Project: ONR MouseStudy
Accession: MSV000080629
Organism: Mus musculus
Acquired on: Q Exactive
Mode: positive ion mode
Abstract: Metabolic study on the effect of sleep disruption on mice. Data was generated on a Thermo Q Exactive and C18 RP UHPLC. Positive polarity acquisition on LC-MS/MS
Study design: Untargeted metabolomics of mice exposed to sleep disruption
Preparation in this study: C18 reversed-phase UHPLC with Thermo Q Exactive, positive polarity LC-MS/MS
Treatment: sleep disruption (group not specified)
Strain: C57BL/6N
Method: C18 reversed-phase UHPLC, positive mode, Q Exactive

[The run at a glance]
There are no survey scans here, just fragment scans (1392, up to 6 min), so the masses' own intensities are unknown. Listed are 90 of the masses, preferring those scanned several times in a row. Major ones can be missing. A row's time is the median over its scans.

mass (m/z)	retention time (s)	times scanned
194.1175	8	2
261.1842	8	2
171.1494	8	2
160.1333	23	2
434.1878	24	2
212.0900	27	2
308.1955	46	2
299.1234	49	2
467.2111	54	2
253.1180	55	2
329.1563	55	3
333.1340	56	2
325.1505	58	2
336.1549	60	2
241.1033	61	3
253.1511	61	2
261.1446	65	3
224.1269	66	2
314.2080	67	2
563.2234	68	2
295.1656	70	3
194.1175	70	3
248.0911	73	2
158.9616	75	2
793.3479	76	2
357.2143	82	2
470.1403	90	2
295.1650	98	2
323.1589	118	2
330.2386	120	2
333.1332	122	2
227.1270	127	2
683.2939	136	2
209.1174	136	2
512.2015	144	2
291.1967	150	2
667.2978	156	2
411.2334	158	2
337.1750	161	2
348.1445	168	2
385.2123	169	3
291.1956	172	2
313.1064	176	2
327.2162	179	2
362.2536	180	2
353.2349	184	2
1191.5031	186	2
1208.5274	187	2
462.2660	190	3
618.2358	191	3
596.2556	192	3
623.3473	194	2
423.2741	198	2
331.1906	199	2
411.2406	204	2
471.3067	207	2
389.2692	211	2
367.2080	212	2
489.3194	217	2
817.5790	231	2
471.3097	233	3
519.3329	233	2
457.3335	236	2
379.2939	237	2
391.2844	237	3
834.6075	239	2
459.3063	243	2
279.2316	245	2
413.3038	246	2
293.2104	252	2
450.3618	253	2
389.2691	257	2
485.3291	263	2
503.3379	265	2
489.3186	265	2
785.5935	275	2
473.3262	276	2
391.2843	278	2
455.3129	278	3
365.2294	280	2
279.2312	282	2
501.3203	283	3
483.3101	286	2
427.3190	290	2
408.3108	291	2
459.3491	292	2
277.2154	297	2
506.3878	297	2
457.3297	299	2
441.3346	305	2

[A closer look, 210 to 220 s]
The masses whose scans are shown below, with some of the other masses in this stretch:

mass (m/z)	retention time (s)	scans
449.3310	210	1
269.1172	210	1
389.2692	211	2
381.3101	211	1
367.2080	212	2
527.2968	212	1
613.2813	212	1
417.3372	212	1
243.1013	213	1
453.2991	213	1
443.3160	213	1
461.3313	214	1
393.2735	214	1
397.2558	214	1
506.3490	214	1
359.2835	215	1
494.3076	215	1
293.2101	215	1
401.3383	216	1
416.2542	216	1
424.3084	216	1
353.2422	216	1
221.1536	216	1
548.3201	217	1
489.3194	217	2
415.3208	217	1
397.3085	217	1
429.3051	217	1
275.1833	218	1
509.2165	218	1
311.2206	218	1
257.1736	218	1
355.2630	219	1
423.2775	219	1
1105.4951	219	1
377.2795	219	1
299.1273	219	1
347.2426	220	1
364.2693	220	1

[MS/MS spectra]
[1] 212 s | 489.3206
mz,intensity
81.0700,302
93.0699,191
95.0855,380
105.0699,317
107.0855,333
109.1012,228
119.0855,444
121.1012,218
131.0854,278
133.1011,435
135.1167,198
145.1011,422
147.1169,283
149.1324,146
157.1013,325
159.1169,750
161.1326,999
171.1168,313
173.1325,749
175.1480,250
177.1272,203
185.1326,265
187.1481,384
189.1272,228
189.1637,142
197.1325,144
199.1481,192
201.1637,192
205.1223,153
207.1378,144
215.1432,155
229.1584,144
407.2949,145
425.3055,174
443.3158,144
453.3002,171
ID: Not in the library, but it fragments like ilexgeninA (CC1CCC2(C(=O)O)CCC3(C)C(=CCC4C5(C)CCC(O)C(C)(C(=O)O)C5CCC43C)C2C1(C)O) offset by -14.0157 = -CH2. That gives C29H44O6 ([M+H]+). The link is tentative.
Peak formulas, by exact mass:
453.3002 C29H41O4+
425.3055 C28H41O3+
407.2949 C28H39O2+
207.1378 C13H19O2+
205.1223 C13H17O2+
201.1637 C15H21+
199.1481 C15H19+
189.1637 C14H21+
187.1481 C14H19+
185.1326 C14H17+
175.1480 C13H19+
173.1325 C13H17+
171.1168 C13H15+
161.1326 C12H17+
159.1169 C12H15+
157.1013 C12H13+
149.1324 C11H17+
135.1167 C10H15+
131.0854 C10H11+
119.0855 C9H11+
109.1012 C8H13+
107.0855 C8H11+
105.0699 C8H9+
95.0855 C7H11+
93.0699 C7H9+
81.0700 C6H9+

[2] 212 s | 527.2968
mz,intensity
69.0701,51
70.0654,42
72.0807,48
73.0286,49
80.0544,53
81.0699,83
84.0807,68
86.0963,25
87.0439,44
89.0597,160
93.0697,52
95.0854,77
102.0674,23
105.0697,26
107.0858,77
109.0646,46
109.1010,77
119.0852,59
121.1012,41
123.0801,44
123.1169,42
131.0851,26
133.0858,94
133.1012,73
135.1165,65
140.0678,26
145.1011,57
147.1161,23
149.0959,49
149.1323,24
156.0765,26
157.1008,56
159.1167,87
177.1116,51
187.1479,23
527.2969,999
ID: Fragments with one fitting formula: 159.1167 C12H15+, 157.1008 C12H13+, 149.1323 C11H17+, 135.1165 C10H15+, 131.0851 C10H11+, 123.1169 C9H15+, 119.0852 C9H11+, 109.1010 C8H13+, 107.0858 C8H11+, 105.0697 C8H9+, 95.0854 C7H11+, 93.0697 C7H9+, 89.0597 C4H9O2+, 87.0439 C4H7O2+, 86.0963 C5H12N+, 84.0807 C5H10N+, 81.0699 C6H9+, 73.0286 C3H5O2+, 72.0807 C4H10N+, 70.0654 C4H8N+, 69.0701 C5H9+. Possible markers: 89.0597 (polyethylene glycol unit), 86.0963 (leucine or isoleucine immonium), 84.0807 (lysine or pipecolate immonium). Formula candidates: C26H43N2O9+ 0.12. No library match.

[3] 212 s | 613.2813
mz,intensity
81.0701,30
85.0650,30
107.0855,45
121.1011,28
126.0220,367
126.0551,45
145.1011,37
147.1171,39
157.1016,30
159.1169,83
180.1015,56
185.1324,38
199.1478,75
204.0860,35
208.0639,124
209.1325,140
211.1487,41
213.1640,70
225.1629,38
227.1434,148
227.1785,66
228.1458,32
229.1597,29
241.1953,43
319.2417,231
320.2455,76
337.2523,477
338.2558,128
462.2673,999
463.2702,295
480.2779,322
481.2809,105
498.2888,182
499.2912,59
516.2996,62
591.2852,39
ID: Tentatively 3-Sulfocholyltaurine, CC(CCC(=O)NCCS(=O)(=O)O)C1CCC2C3C(O)CC4CC(OS(=O)(=O)O)CCC4(C)C3CC(O)C12C or a related isomer (C26H45NO10S2, [M+NH4]+). (p = 0.52). Likely class: Steroids and steroid derivatives.
Structure candidates for C26H45NO10S2 [M+NH4]+, most likely first:
3-Sulfocholyltaurine, CC(CCC(=O)NCCS(=O)(=O)O)C1CCC2C3C(O)CC4CC(OS(=O)(=O)O)CCC4(C)C3CC(O)C12C: 0.28
CC(CCC(=O)NCCS(=O)(=O)O)C1CCC2C3C(OS(=O)(=O)O)CC4CC(O)CCC4(C)C3CC(O)C12C: 0.14
CC(CCC(=O)NCCS(=O)(=O)O)C1CCC2C3C(O)CC4CC(O)CCC4(C)C3CC(OS(=O)(=O)O)C12C (in silico): 0.03
something else: 0.55
Peak formulas, by exact mass:
516.2996 C26H46NO7S+
498.2888 C23H48NO6S2+
241.1953 C18H25+
227.1785 C17H23+
227.1434 C16H19O+
213.1640 C16H21+
211.1487 C16H19+
208.0639 C7H14NO4S+
199.1478 C15H19+
180.1015 C10H14NO2+
159.1169 C12H15+
126.0551 C6H8NO2+
126.0220 C2H8NO3S+
107.0855 C8H11+

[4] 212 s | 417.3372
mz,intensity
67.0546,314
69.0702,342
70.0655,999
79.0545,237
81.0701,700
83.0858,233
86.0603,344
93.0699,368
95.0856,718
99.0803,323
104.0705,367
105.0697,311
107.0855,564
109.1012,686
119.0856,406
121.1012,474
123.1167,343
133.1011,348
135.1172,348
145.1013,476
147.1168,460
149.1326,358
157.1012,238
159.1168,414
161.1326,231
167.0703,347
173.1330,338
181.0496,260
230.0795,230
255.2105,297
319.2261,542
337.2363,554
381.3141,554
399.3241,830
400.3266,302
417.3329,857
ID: Mass differences fit 2 H2O to 381.3141. Fragments with one fitting formula: 173.1330 C13H17+, 161.1326 C12H17+, 159.1168 C12H15+, 157.1012 C12H13+, 149.1326 C11H17+, 135.1172 C10H15+, 123.1167 C9H15+, 119.0856 C9H11+, 109.1012 C8H13+, 107.0855 C8H11+, 105.0697 C8H9+, 104.0705 C4H10NO2+, 95.0856 C7H11+, 93.0699 C7H9+, 86.0603 C4H8NO+, 83.0858 C6H11+, 81.0701 C6H9+, 79.0545 C6H7+, 70.0655 C4H8N+, 69.0702 C5H9+, 67.0546 C5H7+. Possible markers: 70.0655 (proline immonium). No formula scored well. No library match.

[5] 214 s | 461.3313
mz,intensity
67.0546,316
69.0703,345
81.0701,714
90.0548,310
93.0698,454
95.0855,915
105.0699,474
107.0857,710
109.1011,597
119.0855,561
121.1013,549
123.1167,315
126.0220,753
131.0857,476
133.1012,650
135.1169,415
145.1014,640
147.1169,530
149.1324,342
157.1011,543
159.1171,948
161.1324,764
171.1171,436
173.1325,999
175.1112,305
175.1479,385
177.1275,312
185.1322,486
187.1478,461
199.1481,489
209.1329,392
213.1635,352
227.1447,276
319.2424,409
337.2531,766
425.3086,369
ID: Mass differences fit 2 H2O to 425.3086. Fragments with one fitting formula: 173.1325 C13H17+, 171.1171 C13H15+, 161.1324 C12H17+, 159.1171 C12H15+, 157.1011 C12H13+, 149.1324 C11H17+, 135.1169 C10H15+, 131.0857 C10H11+, 123.1167 C9H15+, 119.0855 C9H11+, 109.1011 C8H13+, 107.0857 C8H11+, 105.0699 C8H9+, 95.0855 C7H11+, 93.0698 C7H9+, 90.0548 C3H8NO2+, 81.0701 C6H9+, 69.0703 C5H9+, 67.0546 C5H7+. No formula scored well. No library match.

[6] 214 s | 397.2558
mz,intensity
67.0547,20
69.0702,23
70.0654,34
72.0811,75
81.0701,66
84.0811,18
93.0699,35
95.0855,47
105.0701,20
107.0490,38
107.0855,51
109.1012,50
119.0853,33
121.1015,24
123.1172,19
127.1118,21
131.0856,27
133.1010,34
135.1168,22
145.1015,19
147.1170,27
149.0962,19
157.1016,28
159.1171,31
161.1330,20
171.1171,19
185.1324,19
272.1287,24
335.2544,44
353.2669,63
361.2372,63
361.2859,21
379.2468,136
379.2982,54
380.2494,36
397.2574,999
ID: Mass differences fit H2O to 379.2468, CO2 to 353.2669. Fragments with one fitting formula: 171.1171 C13H15+, 161.1330 C12H17+, 159.1171 C12H15+, 157.1016 C12H13+, 135.1168 C10H15+, 131.0856 C10H11+, 123.1172 C9H15+, 119.0853 C9H11+, 109.1012 C8H13+, 107.0855 C8H11+, 105.0701 C8H9+, 95.0855 C7H11+, 93.0699 C7H9+, 84.0811 C5H10N+, 81.0701 C6H9+, 72.0811 C4H10N+, 70.0654 C4H8N+, 69.0702 C5H9+, 67.0547 C5H7+. Possible markers: 70.0654 (proline immonium). No formula scored well. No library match.

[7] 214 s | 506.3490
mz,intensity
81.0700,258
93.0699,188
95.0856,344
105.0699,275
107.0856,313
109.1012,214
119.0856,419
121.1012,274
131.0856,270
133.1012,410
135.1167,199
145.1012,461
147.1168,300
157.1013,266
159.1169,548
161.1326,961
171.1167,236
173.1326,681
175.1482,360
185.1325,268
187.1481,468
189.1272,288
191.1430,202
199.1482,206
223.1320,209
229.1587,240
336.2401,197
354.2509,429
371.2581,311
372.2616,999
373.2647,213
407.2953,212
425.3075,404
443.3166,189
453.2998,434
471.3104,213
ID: Appears at about the same time as scan 1, and together they fit one molecule, C29H44O6, as [M+H]+ there and [M+NH4]+ here. The ion is then C29H48NO6+.
Peak formulas, by exact mass:
471.3104 C29H43O5+
453.2998 C29H41O4+
443.3166 C28H43O4+
425.3075 C28H41O3+
407.2953 C28H39O2+
371.2581 C24H35O3+
336.2401 C16H34NO6+
229.1587 C16H21O+
223.1320 C13H19O3+
199.1482 C15H19+
191.1430 C13H19O+
189.1272 C13H17O+
187.1481 C14H19+
185.1325 C14H17+
175.1482 C13H19+
173.1326 C13H17+
171.1167 C13H15+
161.1326 C12H17+
159.1169 C12H15+
157.1013 C12H13+
135.1167 C10H15+
131.0856 C10H11+
119.0856 C9H11+
109.1012 C8H13+
107.0856 C8H11+
105.0699 C8H9+
95.0856 C7H11+
93.0699 C7H9+
81.0700 C6H9+

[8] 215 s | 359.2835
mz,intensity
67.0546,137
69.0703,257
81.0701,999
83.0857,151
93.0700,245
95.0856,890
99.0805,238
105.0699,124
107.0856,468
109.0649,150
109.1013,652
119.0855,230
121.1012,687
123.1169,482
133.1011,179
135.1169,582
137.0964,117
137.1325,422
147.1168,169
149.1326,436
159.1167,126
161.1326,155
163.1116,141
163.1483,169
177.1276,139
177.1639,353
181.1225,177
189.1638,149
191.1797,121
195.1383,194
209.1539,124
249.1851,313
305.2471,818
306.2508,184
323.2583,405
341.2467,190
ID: Fragments with one fitting formula: 159.1167 C12H15+, 149.1326 C11H17+, 137.1325 C10H17+, 135.1169 C10H15+, 123.1169 C9H15+, 119.0855 C9H11+, 109.1013 C8H13+, 107.0856 C8H11+, 105.0699 C8H9+, 95.0856 C7H11+, 93.0700 C7H9+, 83.0857 C6H11+, 81.0701 C6H9+, 69.0703 C5H9+, 67.0546 C5H7+. No formula scored well. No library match.

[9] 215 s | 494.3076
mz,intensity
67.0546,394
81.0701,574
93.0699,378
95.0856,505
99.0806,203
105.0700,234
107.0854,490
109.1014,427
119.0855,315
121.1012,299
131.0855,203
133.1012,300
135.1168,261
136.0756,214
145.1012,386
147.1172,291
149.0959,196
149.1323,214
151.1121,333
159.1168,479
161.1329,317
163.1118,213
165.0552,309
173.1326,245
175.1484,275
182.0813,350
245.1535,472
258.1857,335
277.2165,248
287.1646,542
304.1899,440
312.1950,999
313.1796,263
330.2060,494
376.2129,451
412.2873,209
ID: Tentative composition C27H44NO7+. This scan alone may not settle the call. (p = 0.68).
Peak formulas, by exact mass:
412.2873 C26H38NO3+
376.2129 C21H30NO5+
330.2060 C20H28NO3+
312.1950 C17H28O5+•
304.1899 C18H26NO3+
287.1646 C18H23O3+
277.2165 C18H29O2+
258.1857 C17H24NO+
245.1535 C16H21O2+
182.0813 C9H12NO3+
175.1484 C13H19+
173.1326 C13H17+
165.0552 C9H9O3+
163.1118 C11H15O+
161.1329 C12H17+
159.1168 C12H15+
151.1121 C10H15O+
149.1323 C11H17+
149.0959 C10H13O+
136.0756 C8H10NO+
135.1168 C10H15+
131.0855 C10H11+
119.0855 C9H11+
109.1014 C8H13+
107.0854 C8H11+
105.0700 C8H9+
99.0806 C6H11O+
95.0856 C7H11+
93.0699 C7H9+
81.0701 C6H9+
67.0546 C5H7+

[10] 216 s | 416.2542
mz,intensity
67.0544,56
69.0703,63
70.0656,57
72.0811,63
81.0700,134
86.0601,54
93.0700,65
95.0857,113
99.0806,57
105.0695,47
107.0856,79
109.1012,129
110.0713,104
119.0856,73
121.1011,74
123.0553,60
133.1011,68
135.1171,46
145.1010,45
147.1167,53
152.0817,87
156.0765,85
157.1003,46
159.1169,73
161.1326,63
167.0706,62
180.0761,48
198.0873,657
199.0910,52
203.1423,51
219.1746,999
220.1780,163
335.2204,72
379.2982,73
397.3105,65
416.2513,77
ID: Likely formula C23H33N3O4 ([M+H]+, ion C23H34N3O4+). (p = 0.79).
Structure candidates for C23H33N3O4 [M+H]+, most likely first:
CC(=O)NC(Cc1cncn1Cc1cc(C(C)(C)C)c(O)c(C(C)(C)C)c1)C(=O)O (in silico): 0.11
CC(=O)NC(Cc1cn(Cc2cc(C(C)(C)C)c(O)c(C(C)(C)C)c2)cn1)C(=O)O (in silico): 0.04
something else: 0.85
Peak formulas, by exact mass:
416.2513 C23H34N3O4+ precursor
219.1746 C15H23O+
203.1423 C14H19O+
198.0873 C8H12N3O3+
180.0761 C8H10N3O2+
167.0706 C9H11O3+
161.1326 C12H17+
159.1169 C12H15+
157.1003 C12H13+
156.0765 C6H10N3O2+
152.0817 C7H10N3O+
135.1171 C10H15+
123.0553 C6H7N2O+
119.0856 C9H11+
110.0713 C5H8N3+
109.1012 C8H13+
107.0856 C8H11+
105.0695 C8H9+
99.0806 C6H11O+
95.0857 C7H11+
93.0700 C7H9+
86.0601 C4H8NO+
81.0700 C6H9+
72.0811 C4H10N+
70.0656 C4H8N+
69.0703 C5H9+
67.0544 C5H7+

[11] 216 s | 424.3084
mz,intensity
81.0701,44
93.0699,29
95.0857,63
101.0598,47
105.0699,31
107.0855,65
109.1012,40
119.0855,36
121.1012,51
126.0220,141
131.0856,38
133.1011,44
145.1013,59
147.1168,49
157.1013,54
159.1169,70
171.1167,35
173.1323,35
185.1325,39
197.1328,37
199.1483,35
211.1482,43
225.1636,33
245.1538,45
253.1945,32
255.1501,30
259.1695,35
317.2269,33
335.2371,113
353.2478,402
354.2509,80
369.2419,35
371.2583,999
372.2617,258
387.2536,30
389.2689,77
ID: Tentatively CC(CCC(=O)O)C1CCC2C3C(=O)C(O)C4CC(O)CCC4(C)C3CCC12C or a related isomer (C24H38O5, [M+NH4]+). This scan alone may not settle the call. (p = 0.66).
Structure candidates for C24H38O5 [M+NH4]+, most likely first:
CC(CCC(=O)O)C1CCC2C3C(=O)C(O)C4CC(O)CCC4(C)C3CCC12C: 0.12
something else: 0.88
Peak formulas, by exact mass:
389.2689 C24H37O4+
371.2583 C24H35O3+
353.2478 C24H33O2+
335.2371 C24H31O+
211.1482 C16H19+
159.1169 C12H15+
157.1013 C12H13+
109.1012 C8H13+
107.0855 C8H11+
101.0598 C5H9O2+
95.0857 C7H11+
81.0701 C6H9+

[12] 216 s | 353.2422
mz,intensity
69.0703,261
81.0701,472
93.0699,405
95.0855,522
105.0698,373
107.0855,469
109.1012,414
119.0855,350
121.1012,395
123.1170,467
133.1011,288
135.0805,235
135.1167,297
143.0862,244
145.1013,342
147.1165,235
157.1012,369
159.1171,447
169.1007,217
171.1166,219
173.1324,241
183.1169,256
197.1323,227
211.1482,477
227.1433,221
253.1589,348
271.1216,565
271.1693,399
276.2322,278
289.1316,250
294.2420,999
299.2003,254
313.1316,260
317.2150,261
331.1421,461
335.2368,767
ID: Fragments with one fitting formula: 173.1324 C13H17+, 171.1166 C13H15+, 159.1171 C12H15+, 143.0862 C11H11+, 135.1167 C10H15+, 123.1170 C9H15+, 119.0855 C9H11+, 109.1012 C8H13+, 107.0855 C8H11+, 105.0698 C8H9+, 95.0855 C7H11+, 93.0699 C7H9+, 81.0701 C6H9+, 69.0703 C5H9+. No formula scored well. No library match.

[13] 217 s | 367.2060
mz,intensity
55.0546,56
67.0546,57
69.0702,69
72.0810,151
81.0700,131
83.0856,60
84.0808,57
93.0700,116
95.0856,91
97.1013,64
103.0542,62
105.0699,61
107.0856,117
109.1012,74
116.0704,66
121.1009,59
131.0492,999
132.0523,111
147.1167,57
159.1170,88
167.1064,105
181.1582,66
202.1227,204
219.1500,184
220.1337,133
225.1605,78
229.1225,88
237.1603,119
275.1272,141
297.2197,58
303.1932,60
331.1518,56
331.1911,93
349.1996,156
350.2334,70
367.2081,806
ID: Tentative composition C18H32NaO6+. This scan alone may not settle the call. (p = 0.67).
Peak formulas, by exact mass:
367.2081 C18H32NaO6+ precursor
349.1996 C18H30NaO5+
303.1932 C17H28NaO3+
229.1225 C15H17O2+
181.1582 C12H21O+
167.1064 C10H15O2+
159.1170 C12H15+
131.0492 C9H7O+
109.1012 C8H13+
107.0856 C8H11+
105.0699 C8H9+
103.0542 C8H7+
97.1013 C7H13+
95.0856 C7H11+
93.0700 C7H9+
83.0856 C6H11+
81.0700 C6H9+
69.0702 C5H9+
67.0546 C5H7+
55.0546 C4H7+

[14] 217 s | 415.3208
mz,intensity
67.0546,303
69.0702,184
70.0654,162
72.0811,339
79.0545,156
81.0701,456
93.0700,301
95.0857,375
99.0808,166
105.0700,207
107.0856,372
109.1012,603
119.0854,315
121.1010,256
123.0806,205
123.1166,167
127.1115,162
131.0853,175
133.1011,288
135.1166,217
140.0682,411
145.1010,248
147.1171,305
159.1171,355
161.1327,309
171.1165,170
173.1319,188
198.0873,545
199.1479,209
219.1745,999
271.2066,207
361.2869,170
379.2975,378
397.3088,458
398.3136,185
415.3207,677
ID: Mass differences fit H2O to 397.3088. Fragments with one fitting formula: 171.1165 C13H15+, 161.1327 C12H17+, 159.1171 C12H15+, 135.1166 C10H15+, 131.0853 C10H11+, 123.1166 C9H15+, 119.0854 C9H11+, 109.1012 C8H13+, 107.0856 C8H11+, 105.0700 C8H9+, 95.0857 C7H11+, 93.0700 C7H9+, 81.0701 C6H9+, 79.0545 C6H7+, 72.0811 C4H10N+, 70.0654 C4H8N+, 69.0702 C5H9+, 67.0546 C5H7+. Possible markers: 70.0654 (proline immonium). No formula scored well. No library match.

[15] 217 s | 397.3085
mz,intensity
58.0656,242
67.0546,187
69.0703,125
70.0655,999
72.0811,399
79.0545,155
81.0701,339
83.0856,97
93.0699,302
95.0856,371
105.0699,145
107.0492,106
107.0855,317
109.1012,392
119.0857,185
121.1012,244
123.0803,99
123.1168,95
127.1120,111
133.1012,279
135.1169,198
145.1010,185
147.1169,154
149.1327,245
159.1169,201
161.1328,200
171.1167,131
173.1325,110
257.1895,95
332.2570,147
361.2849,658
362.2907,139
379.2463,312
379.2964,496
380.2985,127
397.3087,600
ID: Mass differences fit H2O to 379.2964. Formula candidates: C22H41N2O4+ 0.61. The first would be C22H40N2O4 as [M+H]+. Under C22H41N2O4+: assigned ions: 379.2964 C22H39N2O3+, 361.2849 C22H37N2O2+, 332.2570 C21H34NO2+, 173.1325 C13H17+, 171.1167 C13H15+, 161.1328 C12H17+, 159.1169 C12H15+, 149.1327 C11H17+, 135.1169 C10H15+, 127.1120 C8H15O+, 123.1168 C9H15+, 123.0803 C8H11O+, 119.0857 C9H11+, 109.1012 C8H13+, 107.0855 C8H11+, 107.0492 C7H7O+, 105.0699 C8H9+, 95.0856 C7H11+, 93.0699 C7H9+, 83.0856 C6H11+, 81.0701 C6H9+, 79.0545 C6H7+, 72.0811 C4H10N+, 70.0655 C4H8N+, 69.0703 C5H9+, 67.0546 C5H7+, 58.0656 C3H8N+. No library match.

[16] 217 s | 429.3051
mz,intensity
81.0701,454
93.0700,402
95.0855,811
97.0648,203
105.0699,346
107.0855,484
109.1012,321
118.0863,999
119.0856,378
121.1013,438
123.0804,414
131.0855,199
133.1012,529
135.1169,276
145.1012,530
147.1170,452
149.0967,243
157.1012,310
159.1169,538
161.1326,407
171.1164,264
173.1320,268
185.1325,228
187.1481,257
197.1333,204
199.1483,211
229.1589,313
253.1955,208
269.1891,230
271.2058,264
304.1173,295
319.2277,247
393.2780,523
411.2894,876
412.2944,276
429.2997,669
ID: Fragments with one fitting formula: 171.1164 C13H15+, 161.1326 C12H17+, 159.1169 C12H15+, 157.1012 C12H13+, 149.0967 C10H13O+, 135.1169 C10H15+, 131.0855 C10H11+, 119.0856 C9H11+, 118.0863 C5H12NO2+, 109.1012 C8H13+, 107.0855 C8H11+, 105.0699 C8H9+, 95.0855 C7H11+, 93.0700 C7H9+, 81.0701 C6H9+. No formula scored well. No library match.

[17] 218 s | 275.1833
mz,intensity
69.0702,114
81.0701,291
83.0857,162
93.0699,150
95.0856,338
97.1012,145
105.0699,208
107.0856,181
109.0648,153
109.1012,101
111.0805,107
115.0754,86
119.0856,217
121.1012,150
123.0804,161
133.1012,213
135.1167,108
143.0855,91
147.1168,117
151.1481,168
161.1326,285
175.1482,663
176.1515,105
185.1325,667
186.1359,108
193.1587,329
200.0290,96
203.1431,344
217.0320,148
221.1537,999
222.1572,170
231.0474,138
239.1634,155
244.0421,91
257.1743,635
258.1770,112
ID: Tentative composition C14H27O5+. This scan alone may not settle the call. (p = 0.69).
Structure candidates for C14H26O5 [M+H]+, most likely first:
7-hydroxytetradecanedioic acid, O=C(O)CCCCCCC(O)CCCCCC(=O)O: 0.12
3-hydroxytetradecanedioic acid, O=C(O)CCCCCCCCCCC(O)CC(=O)O: 0.04
5-hydroxytetradecanedioic acid, O=C(O)CCCCCCCCC(O)CCCC(=O)O: 0.03
something else: 0.81
Peak formulas, by exact mass:
257.1743 C14H25O4+
239.1634 C14H23O3+
221.1537 C14H21O2+
203.1431 C14H19O+
193.1587 C13H21O+
185.1325 C14H17+
175.1482 C13H19+
161.1326 C12H17+
151.1481 C11H19+
143.0855 C11H11+
135.1167 C10H15+
123.0804 C8H11O+
119.0856 C9H11+
115.0754 C6H11O2+
111.0805 C7H11O+
109.1012 C8H13+
109.0648 C7H9O+
107.0856 C8H11+
105.0699 C8H9+
97.1012 C7H13+
95.0856 C7H11+
93.0699 C7H9+
83.0857 C6H11+
81.0701 C6H9+
69.0702 C5H9+

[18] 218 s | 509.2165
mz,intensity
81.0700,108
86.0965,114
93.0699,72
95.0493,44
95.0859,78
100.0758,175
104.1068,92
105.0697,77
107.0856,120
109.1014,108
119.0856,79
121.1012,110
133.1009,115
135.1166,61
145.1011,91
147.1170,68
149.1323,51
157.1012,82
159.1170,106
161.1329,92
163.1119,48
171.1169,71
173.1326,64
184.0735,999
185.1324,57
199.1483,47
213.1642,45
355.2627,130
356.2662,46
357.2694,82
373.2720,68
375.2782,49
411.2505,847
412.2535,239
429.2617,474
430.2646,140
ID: Mass differences fit SO3 to 429.2617. Fragments with one fitting formula: 173.1326 C13H17+, 171.1169 C13H15+, 161.1329 C12H17+, 159.1170 C12H15+, 157.1012 C12H13+, 149.1323 C11H17+, 135.1166 C10H15+, 119.0856 C9H11+, 109.1014 C8H13+, 107.0856 C8H11+, 105.0697 C8H9+, 104.1068 C5H14NO+, 95.0859 C7H11+, 93.0699 C7H9+, 86.0965 C5H12N+, 81.0700 C6H9+. No formula scored well. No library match.

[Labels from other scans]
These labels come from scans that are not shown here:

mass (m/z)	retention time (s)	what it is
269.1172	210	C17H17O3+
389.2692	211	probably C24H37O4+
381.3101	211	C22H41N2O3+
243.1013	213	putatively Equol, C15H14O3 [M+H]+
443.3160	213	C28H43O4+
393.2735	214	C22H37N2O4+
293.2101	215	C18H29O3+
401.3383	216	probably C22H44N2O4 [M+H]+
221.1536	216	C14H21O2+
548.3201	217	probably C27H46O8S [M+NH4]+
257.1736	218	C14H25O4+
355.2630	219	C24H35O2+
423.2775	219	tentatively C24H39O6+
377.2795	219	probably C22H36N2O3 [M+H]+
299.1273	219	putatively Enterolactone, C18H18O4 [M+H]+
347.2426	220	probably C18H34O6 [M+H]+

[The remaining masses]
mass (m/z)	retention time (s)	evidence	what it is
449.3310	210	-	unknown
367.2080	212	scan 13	tentatively C18H32NaO6+
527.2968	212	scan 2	unknown
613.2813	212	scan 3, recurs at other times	tentatively 3-Sulfocholyltaurine or an isomer, C26H45NO10S2 [M+NH4]+ (perhaps background, or a peak's tail)
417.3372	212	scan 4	unknown
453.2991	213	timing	probably [M+H-2H2O]+ of the molecule that gives 489.3194 (C29H44O6)
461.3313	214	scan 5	unknown
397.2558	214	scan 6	unknown
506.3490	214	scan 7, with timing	probably [M+NH4]+ of the molecule that gives 489.3194 (C29H44O6)
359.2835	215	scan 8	unknown
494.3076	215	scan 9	tentatively C27H44NO7+
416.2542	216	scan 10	probably C23H33N3O4 [M+H]+
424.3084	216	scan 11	tentatively CC(CCC(=O)O)C1CCC2C3C(=O)C(O)C4CC(O)CCC4(C)C3CCC12C or an isomer, C24H38O5 [M+NH4]+
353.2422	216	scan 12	unknown
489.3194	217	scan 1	probably C29H44O6 [M+H]+
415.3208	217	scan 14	unknown
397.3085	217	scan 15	unknown
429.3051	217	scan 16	unknown
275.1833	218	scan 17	tentatively C14H27O5+
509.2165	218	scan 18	unknown
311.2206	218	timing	probably [M+H-2H2O]+ of the molecule that gives 347.2426 (C18H34O6)
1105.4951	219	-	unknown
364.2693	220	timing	probably [M+NH4]+ of the molecule that gives 347.2426 (C18H34O6)

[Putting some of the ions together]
- At 217 s, 3 masses probably come from one molecule, C29H44O6: 489.3194 [M+H]+, 506.3490 [M+NH4]+ and 453.2991 [M+H-2H2O]+.
- At 220 s, 3 masses probably come from one molecule, C18H34O6: 347.2426 [M+H]+, 364.2693 [M+NH4]+ and 311.2206 [M+H-2H2O]+.